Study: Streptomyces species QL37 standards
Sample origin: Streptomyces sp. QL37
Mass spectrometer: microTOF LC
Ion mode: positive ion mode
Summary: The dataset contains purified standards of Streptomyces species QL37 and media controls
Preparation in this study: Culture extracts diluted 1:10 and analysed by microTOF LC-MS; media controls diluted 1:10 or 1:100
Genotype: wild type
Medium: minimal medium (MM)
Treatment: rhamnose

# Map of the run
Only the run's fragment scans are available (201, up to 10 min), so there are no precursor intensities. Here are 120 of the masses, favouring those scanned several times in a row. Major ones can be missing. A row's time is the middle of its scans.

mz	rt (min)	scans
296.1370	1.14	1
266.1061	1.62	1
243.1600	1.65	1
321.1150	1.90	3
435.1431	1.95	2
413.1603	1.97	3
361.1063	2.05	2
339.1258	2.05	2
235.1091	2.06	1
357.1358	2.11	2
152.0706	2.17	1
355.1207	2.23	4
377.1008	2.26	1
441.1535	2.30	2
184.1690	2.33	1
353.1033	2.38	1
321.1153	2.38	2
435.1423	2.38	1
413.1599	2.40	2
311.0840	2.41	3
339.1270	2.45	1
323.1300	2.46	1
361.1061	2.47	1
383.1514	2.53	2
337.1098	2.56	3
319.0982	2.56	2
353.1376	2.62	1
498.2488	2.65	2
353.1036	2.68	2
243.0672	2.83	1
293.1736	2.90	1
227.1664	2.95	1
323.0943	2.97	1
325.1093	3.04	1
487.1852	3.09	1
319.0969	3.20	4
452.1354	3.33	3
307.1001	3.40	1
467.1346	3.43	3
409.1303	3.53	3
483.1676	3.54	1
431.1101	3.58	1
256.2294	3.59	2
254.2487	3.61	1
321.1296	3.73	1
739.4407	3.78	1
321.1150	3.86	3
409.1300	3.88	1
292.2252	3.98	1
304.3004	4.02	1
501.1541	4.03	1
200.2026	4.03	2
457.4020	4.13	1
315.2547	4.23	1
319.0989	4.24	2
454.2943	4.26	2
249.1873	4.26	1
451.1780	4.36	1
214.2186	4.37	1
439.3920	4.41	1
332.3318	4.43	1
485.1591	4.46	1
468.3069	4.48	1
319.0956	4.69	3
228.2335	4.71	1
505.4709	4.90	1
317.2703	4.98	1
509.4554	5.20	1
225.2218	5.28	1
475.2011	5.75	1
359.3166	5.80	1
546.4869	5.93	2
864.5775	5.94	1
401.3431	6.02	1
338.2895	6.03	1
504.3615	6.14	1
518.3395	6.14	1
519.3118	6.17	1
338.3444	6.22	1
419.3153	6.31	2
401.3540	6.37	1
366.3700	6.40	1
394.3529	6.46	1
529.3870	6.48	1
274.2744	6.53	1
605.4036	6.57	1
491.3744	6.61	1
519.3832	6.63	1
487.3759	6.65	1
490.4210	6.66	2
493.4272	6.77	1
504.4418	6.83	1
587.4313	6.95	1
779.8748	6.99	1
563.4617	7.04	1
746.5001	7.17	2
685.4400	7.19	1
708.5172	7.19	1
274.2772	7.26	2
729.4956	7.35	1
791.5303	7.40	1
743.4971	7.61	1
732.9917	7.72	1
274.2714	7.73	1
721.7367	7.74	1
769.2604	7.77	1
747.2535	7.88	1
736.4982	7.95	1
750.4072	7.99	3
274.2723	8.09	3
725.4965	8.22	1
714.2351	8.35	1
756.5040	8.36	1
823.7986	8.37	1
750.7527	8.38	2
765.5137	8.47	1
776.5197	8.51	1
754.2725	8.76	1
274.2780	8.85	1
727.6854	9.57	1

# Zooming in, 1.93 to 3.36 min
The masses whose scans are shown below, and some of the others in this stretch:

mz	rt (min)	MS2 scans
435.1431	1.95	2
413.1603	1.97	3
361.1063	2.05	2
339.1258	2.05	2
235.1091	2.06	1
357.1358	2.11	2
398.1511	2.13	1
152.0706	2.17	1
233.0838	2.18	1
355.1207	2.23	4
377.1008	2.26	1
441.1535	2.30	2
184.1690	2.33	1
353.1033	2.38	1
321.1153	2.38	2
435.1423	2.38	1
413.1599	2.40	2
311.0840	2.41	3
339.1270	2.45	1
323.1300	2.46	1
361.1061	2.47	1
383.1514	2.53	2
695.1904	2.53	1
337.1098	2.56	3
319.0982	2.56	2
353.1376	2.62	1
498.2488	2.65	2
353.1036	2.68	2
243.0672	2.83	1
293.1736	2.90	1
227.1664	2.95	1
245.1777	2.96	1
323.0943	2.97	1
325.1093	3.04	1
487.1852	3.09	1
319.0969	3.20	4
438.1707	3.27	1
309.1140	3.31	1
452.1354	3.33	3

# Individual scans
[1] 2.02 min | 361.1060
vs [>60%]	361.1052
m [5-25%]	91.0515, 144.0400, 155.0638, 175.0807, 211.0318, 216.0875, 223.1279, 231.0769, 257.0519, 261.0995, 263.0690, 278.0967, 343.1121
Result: The ion is C20H18NaO5+. This ion alone may not settle the call.

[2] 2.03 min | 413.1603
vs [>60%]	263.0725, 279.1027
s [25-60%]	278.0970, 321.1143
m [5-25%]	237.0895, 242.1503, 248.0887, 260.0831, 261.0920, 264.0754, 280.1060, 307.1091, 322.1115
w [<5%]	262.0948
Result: Candidate ion formulas, none certain: C19H26KN4O4+ 0.76. If right, neutral C19H26N4O4, [M+K]+. If C19H26KN4O4+: fragments: 321.1143 C16H18KN4O+, 278.0970 C16H17KNO+, 242.1503 C11H20N3O3+.

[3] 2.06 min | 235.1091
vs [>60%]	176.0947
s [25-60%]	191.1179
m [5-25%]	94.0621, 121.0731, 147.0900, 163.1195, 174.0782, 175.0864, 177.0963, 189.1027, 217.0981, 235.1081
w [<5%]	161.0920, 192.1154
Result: Likely formula C12H14N2O3 ([M+H]+, ion C12H15N2O3+). (p = 0.91).
Peak assignments: 147.0900 C9H11N2+; 175.0864 C10H11N2O+; 189.1027 C11H13N2O+; 191.1179 C11H15N2O+; 217.0981 C12H13N2O2+; 235.1081 C12H15N2O3+ (precursor)

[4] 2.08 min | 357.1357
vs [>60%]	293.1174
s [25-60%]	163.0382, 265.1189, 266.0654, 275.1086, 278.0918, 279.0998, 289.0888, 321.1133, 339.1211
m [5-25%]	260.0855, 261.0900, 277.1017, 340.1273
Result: Likely formula C20H20O6 ([M+H]+, ion C20H21O6+). (p = 0.78).
Peak assignments: 163.0382 C9H7O3+; 261.0900 C18H13O2+; 275.1086 C19H15O2+; 279.0998 C18H15O3+; 289.0888 C19H13O3+; 293.1174 C19H17O3+; 321.1133 C20H17O4+; 339.1211 C20H19O5+

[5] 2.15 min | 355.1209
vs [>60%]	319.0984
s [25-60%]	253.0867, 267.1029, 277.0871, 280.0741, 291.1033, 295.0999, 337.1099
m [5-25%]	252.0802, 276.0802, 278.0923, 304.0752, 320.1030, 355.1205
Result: Likely formula C20H18O6 ([M+H]+, ion C20H19O6+). (p = 0.98).
Peak assignments: 253.0867 C16H13O3+; 267.1029 C17H15O3+; 277.0871 C18H13O3+; 291.1033 C19H15O3+; 295.0999 C18H15O4+; 319.0984 C20H15O4+; 337.1099 C20H17O5+; 355.1205 C20H19O6+ (precursor)

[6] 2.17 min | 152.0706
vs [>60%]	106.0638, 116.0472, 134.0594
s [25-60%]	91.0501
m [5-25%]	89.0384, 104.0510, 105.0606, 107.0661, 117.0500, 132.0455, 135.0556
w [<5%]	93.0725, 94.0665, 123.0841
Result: Likely formula C8H9NO2 ([M+H]+, ion C8H10NO2+). (p = 0.93).
Peak assignments: 89.0384 C7H5+; 94.0665 C6H8N+; 104.0510 C7H6N+; 106.0638 C7H8N+; 134.0594 C8H8NO+
Structure candidates for C8H9NO2 [M+H]+, most likely first: N-Methylanthranilic Acid, CNc1ccccc1C(=O)O 0.22; other 0.78

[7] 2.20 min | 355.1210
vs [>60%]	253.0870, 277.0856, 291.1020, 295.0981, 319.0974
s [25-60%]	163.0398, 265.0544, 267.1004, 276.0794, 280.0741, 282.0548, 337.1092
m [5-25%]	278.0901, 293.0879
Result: Likely formula C20H18O6 ([M+H]+, ion C20H19O6+). (p = 0.96).
Peak assignments: 163.0398 C9H7O3+; 253.0870 C16H13O3+; 267.1004 C17H15O3+; 277.0856 C18H13O3+; 291.1020 C19H15O3+; 295.0981 C18H15O4+; 319.0974 C20H15O4+; 337.1092 C20H17O5+

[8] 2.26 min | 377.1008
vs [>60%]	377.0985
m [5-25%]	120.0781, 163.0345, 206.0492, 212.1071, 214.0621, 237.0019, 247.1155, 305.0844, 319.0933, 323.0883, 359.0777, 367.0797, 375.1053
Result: Comes out with scan 5, and the two masses fit one molecule, C20H18O6, as [M+H]+ there and [M+Na]+ here. The ion is then C20H18NaO6+.

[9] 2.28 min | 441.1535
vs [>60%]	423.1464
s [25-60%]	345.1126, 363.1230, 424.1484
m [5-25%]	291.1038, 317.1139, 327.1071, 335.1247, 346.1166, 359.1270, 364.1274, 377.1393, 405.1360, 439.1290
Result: Level 4: C24H25O8+.
Peak assignments: 291.1038 C19H15O3+; 317.1139 C21H17O3+; 327.1071 C15H19O8+; 335.1247 C21H19O4+; 345.1126 C22H17O4+; 359.1270 C23H19O4+; 363.1230 C22H19O5+; 377.1393 C23H21O5+; 405.1360 C24H21O6+; 423.1464 C24H23O7+

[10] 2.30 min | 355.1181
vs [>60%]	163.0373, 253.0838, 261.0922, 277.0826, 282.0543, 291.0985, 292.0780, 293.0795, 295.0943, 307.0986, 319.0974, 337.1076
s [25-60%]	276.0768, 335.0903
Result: Likely formula C20H18O6 ([M+H]+, ion C20H19O6+). (p = 0.84).
Peak assignments: 163.0373 C9H7O3+; 253.0838 C16H13O3+; 261.0922 C18H13O2+; 277.0826 C18H13O3+; 291.0985 C19H15O3+; 293.0795 C18H13O4+; 295.0943 C18H15O4+; 307.0986 C19H15O4+; 319.0974 C20H15O4+; 337.1076 C20H17O5+
Structure candidates for C20H18O6 [M+H]+, most likely first: COc1cccc2c1C(c1ccc3c(c1O)C(=O)CC(C)C3O)OC2=O 0.05; Seitomycin, COc1ccc(O)c2c1C(=O)c1ccc3c(c1C2=O)C(O)CC(C)(O)C3 0.04; COc1cccc2c1C(O)C13C=CC4=C(C(=O)CC(C)(O)C4)C1(O3)C2=O 0.03; other 0.88

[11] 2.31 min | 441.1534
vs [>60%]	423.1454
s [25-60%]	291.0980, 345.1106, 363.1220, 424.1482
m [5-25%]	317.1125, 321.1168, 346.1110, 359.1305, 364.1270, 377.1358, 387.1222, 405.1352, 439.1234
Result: Precursor loses 3 H2O to 387.1222, CH2O2 + H2O to 377.1358.

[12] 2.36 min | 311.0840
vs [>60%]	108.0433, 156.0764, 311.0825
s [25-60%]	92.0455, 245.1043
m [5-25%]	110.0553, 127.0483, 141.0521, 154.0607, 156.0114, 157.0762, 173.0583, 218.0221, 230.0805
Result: [M+H]+, C12H14N4O4S, COc1cc(NS(=O)(=O)c2ccc(N)cc2)nc(OC)n1, Sulfadimethoxine [level 2] Stereochemistry is not determined. Compound class: Benzene and substituted derivatives.
Peak assignments: 108.0433 C6H6NO+; 127.0483 C5H7N2O2+; 154.0607 C6H8N3O2+ (*Nc1cc(OC)nc(OC)n1); 156.0114 C6H6NO2S+ (*S(=O)(=O)c1ccc(N)cc1); 156.0764 C6H10N3O2+ (*Nc1cc(OC)nc(OC)n1); 245.1043 C12H13N4O2+; 311.0825 C12H15N4O4S+ (precursor)

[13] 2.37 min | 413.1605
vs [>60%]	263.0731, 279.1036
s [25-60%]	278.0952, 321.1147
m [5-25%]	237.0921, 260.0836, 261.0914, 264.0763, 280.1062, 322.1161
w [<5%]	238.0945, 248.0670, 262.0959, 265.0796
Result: Candidate ion formulas, none certain: C23H25O7+ 0.74. If right, neutral C23H24O7, [M+H]+. If C23H25O7+: peaks explained: 321.1147 C20H17O4+, 279.1036 C18H15O3+, 263.0731 C17H11O3+, 261.0914 C18H13O2+, 237.0921 C16H13O2+.

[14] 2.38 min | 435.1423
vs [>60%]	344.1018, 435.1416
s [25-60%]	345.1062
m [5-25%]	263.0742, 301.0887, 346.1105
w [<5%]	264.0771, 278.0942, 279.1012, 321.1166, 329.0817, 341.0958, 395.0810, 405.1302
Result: Candidate ion formulas, none certain: C20H23N2O9+ 0.14.

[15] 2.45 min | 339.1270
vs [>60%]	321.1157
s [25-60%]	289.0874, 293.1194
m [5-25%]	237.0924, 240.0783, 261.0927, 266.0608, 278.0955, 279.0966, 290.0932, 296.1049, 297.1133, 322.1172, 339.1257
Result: Likely formula C20H18O5 ([M+H]+, ion C20H19O5+). (p = 0.93).
Peak assignments: 237.0924 C16H13O2+; 261.0927 C18H13O2+; 289.0874 C19H13O3+; 293.1194 C19H17O3+; 297.1133 C18H17O4+; 321.1157 C20H17O4+; 339.1257 C20H19O5+ (precursor)

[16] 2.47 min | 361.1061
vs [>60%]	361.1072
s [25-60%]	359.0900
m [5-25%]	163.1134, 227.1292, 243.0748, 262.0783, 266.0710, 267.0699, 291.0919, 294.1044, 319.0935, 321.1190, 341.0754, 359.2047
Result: Elutes with scan 15, and together they fit one molecule, C20H18O5, as [M+H]+ there and [M+Na]+ here. That would make the ion C20H18NaO5+.

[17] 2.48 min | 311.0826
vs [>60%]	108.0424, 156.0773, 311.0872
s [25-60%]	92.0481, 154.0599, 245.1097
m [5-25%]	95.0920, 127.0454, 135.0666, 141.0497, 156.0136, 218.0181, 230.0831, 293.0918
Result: [M+H]+ of C12H14N4O4S. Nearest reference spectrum Sulfadimethoxine, c1cc(S(=O)(=O)Nc2cc(OC)nc(OC)n2)ccc1N; the fit is partial, so an isomer is as likely. Class: Benzenoids > Benzene and substituted derivatives.
Peak assignments: 92.0481 C6H6N+; 141.0497 C6H9N2S+; 154.0599 C6H8N3O2+; 156.0773 C6H10N3O2+

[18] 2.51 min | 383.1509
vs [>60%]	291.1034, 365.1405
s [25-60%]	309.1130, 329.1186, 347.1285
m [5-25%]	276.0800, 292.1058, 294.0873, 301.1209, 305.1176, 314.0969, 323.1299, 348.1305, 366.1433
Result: The ion is C22H23O6+. (p = 0.99).
Peak assignments: 291.1034 C19H15O3+; 301.1209 C21H17O2+; 305.1176 C20H17O3+; 309.1130 C19H17O4+; 323.1299 C20H19O4+; 329.1186 C22H17O3+; 347.1285 C22H19O4+; 365.1405 C22H21O5+

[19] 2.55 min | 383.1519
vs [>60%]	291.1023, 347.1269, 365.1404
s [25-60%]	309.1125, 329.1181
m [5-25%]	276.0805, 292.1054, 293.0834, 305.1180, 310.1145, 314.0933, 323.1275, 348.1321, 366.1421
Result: The ion is C22H23O6+. (p = 0.99).
Peak assignments: 291.1023 C19H15O3+; 293.0834 C18H13O4+; 305.1180 C20H17O3+; 309.1125 C19H17O4+; 323.1275 C20H19O4+; 329.1181 C22H17O3+; 347.1269 C22H19O4+; 365.1404 C22H21O5+

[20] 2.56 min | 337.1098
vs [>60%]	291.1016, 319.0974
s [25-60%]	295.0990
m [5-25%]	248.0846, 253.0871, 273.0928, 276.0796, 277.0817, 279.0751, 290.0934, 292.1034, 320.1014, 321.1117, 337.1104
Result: Tentative: 3-hydroxy-8-methoxy-3-methyl-2,4-dihydrobenzo[a]anthracene-1,7,12-trione (C20H16O5, [M+H]+), COc1cccc2c1C(=O)c1ccc3c(c1C2=O)C(=O)CC(C)(O)C3, or a close isomer. Belongs to Phenylpropanoids and polyketides > Angucyclines.
Peak assignments: 253.0871 C16H13O3+; 273.0928 C19H13O2+; 291.1016 C19H15O3+; 295.0990 C18H15O4+; 319.0974 C20H15O4+; 337.1104 C20H17O5+ (precursor)

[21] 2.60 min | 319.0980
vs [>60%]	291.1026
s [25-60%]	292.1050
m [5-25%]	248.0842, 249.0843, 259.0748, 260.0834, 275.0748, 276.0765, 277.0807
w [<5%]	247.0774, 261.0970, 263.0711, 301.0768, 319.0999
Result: Appears at about the same time as scan 20, and the two masses fit one molecule, C20H16O5, as [M+H]+ there and [M+H-H2O]+ here. The ion is then C20H15O4+.
Peak assignments: 259.0748 C18H11O2+; 291.1026 C19H15O3+; 319.0999 C20H15O4+ (precursor)

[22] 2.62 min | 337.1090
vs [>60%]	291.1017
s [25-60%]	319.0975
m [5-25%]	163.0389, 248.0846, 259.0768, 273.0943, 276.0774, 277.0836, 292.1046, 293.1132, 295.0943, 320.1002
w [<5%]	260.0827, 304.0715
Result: C20H16O5, [M+H]+: 3-hydroxy-8-methoxy-3-methyl-2,4-dihydrobenzo[a]anthracene-1,7,12-trione or an isomer (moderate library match). COc1cccc2c1C(=O)c1ccc3c(c1C2=O)C(=O)CC(C)(O)C3. Belongs to Phenylpropanoids and polyketides > Angucyclines.
Peak assignments: 259.0768 C18H11O2+; 291.1017 C19H15O3+; 295.0943 C18H15O4+; 319.0975 C20H15O4+

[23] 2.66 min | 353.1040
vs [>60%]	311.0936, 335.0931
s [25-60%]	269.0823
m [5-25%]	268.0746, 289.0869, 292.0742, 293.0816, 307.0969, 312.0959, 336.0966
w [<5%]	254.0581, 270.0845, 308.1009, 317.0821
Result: Neutral formula C20H16O6 ([M+H]+); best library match 3,6-dihydroxy-8-methoxy-3-methyl-2,4-dihydrobenzo[a]anthracene-1,7,12-trione, SMILES COc1cccc2c1C(=O)c1c(O)cc3c(c1C2=O)C(=O)CC(C)(O)C3. (Phenylpropanoids and polyketides / Angucyclines).
Peak assignments: 269.0823 C16H13O4+; 289.0869 C19H13O3+; 293.0816 C18H13O4+; 307.0969 C19H15O4+; 311.0936 C18H15O5+; 317.0821 C20H13O4+; 335.0931 C20H15O5+

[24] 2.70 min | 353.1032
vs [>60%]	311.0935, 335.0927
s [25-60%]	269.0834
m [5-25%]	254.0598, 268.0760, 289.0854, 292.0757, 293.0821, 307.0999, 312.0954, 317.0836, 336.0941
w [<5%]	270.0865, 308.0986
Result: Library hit: 3,6-dihydroxy-8-methoxy-3-methyl-2,4-dihydrobenzo[a]anthracene-1,7,12-trione; C20H16O6; [M+H]+; c12cc(O)c3c(c1C(=O)CC(C)(O)C2)C(=O)c1cccc(OC)c1C3=O. No standard was run, so an isomer is possible. Compound class: Angucyclines.
Peak assignments: 269.0834 C16H13O4+; 289.0854 C19H13O3+; 293.0821 C18H13O4+; 307.0999 C19H15O4+; 311.0935 C18H15O5+; 317.0836 C20H13O4+; 335.0927 C20H15O5+

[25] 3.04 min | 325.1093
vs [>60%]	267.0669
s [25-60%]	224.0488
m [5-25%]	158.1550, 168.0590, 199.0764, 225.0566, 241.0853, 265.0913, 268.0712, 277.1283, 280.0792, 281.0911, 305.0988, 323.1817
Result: Likely formula C19H16O5 ([M+H]+, ion C19H17O5+). (p = 0.78).
Peak assignments: 199.0764 C13H11O2+; 225.0566 C14H9O3+; 241.0853 C15H13O3+; 267.0669 C16H11O4+

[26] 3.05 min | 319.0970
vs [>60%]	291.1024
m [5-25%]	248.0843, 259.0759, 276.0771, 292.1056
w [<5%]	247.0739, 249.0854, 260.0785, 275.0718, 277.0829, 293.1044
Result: The ion is C20H15O4+. (p = 0.98).
Peak assignments: 259.0759 C18H11O2+; 275.0718 C18H11O3+; 291.1024 C19H15O3+

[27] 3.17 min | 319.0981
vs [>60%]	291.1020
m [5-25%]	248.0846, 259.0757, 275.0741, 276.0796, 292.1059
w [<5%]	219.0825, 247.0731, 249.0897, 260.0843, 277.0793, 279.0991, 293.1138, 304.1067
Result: The ion is C20H15O4+. (p = 0.98).
Peak assignments: 259.0757 C18H11O2+; 291.1020 C19H15O3+

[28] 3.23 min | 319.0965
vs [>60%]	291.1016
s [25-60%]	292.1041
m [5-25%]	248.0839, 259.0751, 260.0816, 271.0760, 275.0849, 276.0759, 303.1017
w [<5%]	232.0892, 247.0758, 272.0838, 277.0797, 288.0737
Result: The ion is C20H15O4+. (p = 0.98).
Peak assignments: 247.0758 C17H11O2+; 259.0751 C18H11O2+; 271.0760 C19H11O2+; 291.1016 C19H15O3+

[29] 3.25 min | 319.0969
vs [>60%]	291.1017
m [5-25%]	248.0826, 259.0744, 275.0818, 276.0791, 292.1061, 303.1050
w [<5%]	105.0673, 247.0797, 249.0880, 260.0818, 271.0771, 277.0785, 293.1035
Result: The ion is C20H15O4+. (p = 0.98).
Peak assignments: 259.0744 C18H11O2+; 291.1017 C19H15O3+

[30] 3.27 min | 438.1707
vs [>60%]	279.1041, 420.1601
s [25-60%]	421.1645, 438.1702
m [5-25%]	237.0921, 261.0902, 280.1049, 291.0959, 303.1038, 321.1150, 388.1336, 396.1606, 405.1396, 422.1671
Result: Ion formula probably C28H24NO4+. (p = 0.57).
Peak assignments: 237.0921 C16H13O2+; 261.0902 C18H13O2+; 388.1336 C27H18NO2+; 396.1606 C26H22NO3+; 420.1601 C28H22NO3+; 438.1702 C28H24NO4+ (precursor)

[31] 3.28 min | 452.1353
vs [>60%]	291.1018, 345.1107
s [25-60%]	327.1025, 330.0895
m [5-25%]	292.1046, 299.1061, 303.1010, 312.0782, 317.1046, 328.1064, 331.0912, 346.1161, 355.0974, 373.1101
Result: Candidate ion formulas, none certain: C24H22NO8+ 0.27; C16H26N3O10S+ 0.13.

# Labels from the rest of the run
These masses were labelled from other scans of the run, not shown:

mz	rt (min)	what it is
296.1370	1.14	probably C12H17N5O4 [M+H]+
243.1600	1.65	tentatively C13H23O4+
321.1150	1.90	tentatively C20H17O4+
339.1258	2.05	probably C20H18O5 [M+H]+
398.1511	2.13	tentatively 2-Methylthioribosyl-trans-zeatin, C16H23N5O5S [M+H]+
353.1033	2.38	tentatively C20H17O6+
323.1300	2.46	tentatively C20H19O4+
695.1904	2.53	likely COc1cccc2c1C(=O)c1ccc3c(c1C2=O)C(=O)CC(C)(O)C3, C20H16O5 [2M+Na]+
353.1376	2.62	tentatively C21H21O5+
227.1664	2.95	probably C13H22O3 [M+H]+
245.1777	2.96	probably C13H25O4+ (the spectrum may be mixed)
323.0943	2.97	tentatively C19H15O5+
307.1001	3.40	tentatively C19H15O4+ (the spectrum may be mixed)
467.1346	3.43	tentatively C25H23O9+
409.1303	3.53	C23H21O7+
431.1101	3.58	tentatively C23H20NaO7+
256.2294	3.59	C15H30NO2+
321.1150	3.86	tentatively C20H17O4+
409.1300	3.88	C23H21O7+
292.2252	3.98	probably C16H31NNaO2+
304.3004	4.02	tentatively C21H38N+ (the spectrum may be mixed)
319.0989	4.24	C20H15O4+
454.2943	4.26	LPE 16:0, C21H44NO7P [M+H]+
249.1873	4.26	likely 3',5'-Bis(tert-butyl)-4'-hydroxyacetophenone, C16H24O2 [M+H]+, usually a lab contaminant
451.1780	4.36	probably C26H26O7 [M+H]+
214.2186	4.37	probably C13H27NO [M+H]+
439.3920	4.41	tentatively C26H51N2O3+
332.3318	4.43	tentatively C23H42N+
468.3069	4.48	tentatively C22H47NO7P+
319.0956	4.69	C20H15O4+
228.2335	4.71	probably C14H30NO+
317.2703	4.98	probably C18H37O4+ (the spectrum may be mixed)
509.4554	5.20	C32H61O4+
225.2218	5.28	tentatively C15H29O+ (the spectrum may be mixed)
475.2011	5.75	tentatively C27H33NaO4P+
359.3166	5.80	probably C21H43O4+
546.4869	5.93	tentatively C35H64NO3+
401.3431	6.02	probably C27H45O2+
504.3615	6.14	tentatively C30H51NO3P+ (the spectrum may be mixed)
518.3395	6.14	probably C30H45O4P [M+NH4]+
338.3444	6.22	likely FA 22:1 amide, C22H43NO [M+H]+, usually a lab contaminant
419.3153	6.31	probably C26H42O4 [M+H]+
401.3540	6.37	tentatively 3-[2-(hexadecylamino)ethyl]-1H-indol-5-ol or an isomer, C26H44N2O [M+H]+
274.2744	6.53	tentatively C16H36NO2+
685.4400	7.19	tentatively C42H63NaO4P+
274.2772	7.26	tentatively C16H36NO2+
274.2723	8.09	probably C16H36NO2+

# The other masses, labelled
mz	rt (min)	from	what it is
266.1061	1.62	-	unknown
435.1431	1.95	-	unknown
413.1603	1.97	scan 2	unknown
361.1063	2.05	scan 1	probably C20H18NaO5+
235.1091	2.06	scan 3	probably C12H14N2O3 [M+H]+
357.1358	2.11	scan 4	probably C20H20O6 [M+H]+
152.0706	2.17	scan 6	probably C8H9NO2 [M+H]+
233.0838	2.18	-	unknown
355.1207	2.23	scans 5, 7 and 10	probably C20H18O6 [M+H]+
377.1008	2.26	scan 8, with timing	probably [M+Na]+ of the molecule that gives 355.1207 (C20H18O6)
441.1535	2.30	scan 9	C24H25O8+
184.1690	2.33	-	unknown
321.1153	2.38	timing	probably [M+H-H2O]+ of the molecule that gives 339.1270 (C20H18O5)
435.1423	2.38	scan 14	unknown
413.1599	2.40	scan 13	unknown
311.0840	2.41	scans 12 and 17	putatively Sulfadimethoxine, C12H14N4O4S [M+H]+, often an added standard
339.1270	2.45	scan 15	probably C20H18O5 [M+H]+
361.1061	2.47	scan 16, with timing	probably [M+Na]+ of the molecule that gives 339.1270 (C20H18O5)
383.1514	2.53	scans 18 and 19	C22H23O6+
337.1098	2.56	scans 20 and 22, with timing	tentatively 3-hydroxy-8-methoxy-3-methyl-2,4-dihydrobenzo[a]anthracene-1,7,12-trione or an isomer, C20H16O5 [M+H]+, though it may just be [M+H]+ of the molecule that gives 695.1904 (C20H16O5)
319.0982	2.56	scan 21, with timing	probably [M+H-H2O]+ of the molecule that gives 695.1904 (C20H16O5)
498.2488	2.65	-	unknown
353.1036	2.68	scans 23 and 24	putatively 3,6-dihydroxy-8-methoxy-3-methyl-2,4-dihydrobenzo[a]anthracene-1,7,12-trione, C20H16O6 [M+H]+
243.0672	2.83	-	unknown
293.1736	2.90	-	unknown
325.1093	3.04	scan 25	probably C19H16O5 [M+H]+
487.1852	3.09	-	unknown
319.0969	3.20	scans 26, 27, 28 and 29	C20H15O4+
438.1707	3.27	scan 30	tentatively C28H24NO4+
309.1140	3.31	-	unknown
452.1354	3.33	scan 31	unknown
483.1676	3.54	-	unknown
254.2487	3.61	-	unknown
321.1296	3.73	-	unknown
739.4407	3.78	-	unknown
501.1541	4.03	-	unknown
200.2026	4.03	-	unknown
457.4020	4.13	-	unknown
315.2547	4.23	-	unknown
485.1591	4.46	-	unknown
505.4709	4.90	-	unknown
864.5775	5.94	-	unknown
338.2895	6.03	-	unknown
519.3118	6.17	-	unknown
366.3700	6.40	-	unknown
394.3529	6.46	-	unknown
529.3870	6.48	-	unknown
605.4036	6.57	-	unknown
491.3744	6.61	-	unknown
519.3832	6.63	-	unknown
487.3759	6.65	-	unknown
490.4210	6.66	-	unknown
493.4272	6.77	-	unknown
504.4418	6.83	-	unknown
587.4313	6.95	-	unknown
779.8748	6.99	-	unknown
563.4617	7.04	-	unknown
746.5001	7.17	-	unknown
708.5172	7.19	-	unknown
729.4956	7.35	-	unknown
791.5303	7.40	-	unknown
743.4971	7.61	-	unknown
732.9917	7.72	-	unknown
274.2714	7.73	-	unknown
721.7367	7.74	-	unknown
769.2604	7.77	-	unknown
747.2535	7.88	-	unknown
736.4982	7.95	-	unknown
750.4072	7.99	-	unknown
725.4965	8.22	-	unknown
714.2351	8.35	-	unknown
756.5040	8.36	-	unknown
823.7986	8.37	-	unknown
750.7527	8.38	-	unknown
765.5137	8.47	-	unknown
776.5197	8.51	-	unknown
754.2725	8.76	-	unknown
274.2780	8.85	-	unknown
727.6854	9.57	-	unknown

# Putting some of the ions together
- At 2.23 min, 2 masses probably come from one molecule, C20H18O6: 355.1207 [M+H]+ and 377.1008 [M+Na]+.
- At 2.45 min, 3 masses probably come from one molecule, C20H18O5: 339.1270 [M+H]+, 361.1061 [M+Na]+ and 321.1153 [M+H-H2O]+.
- At 2.53 min, 2 masses probably come from one molecule, likely COc1cccc2c1C(=O)c1ccc3c(c1C2=O)C(=O)CC(C)(O)C3 (C20H16O5): 695.1904 [2M+Na]+ and 319.0982 [M+H-H2O]+.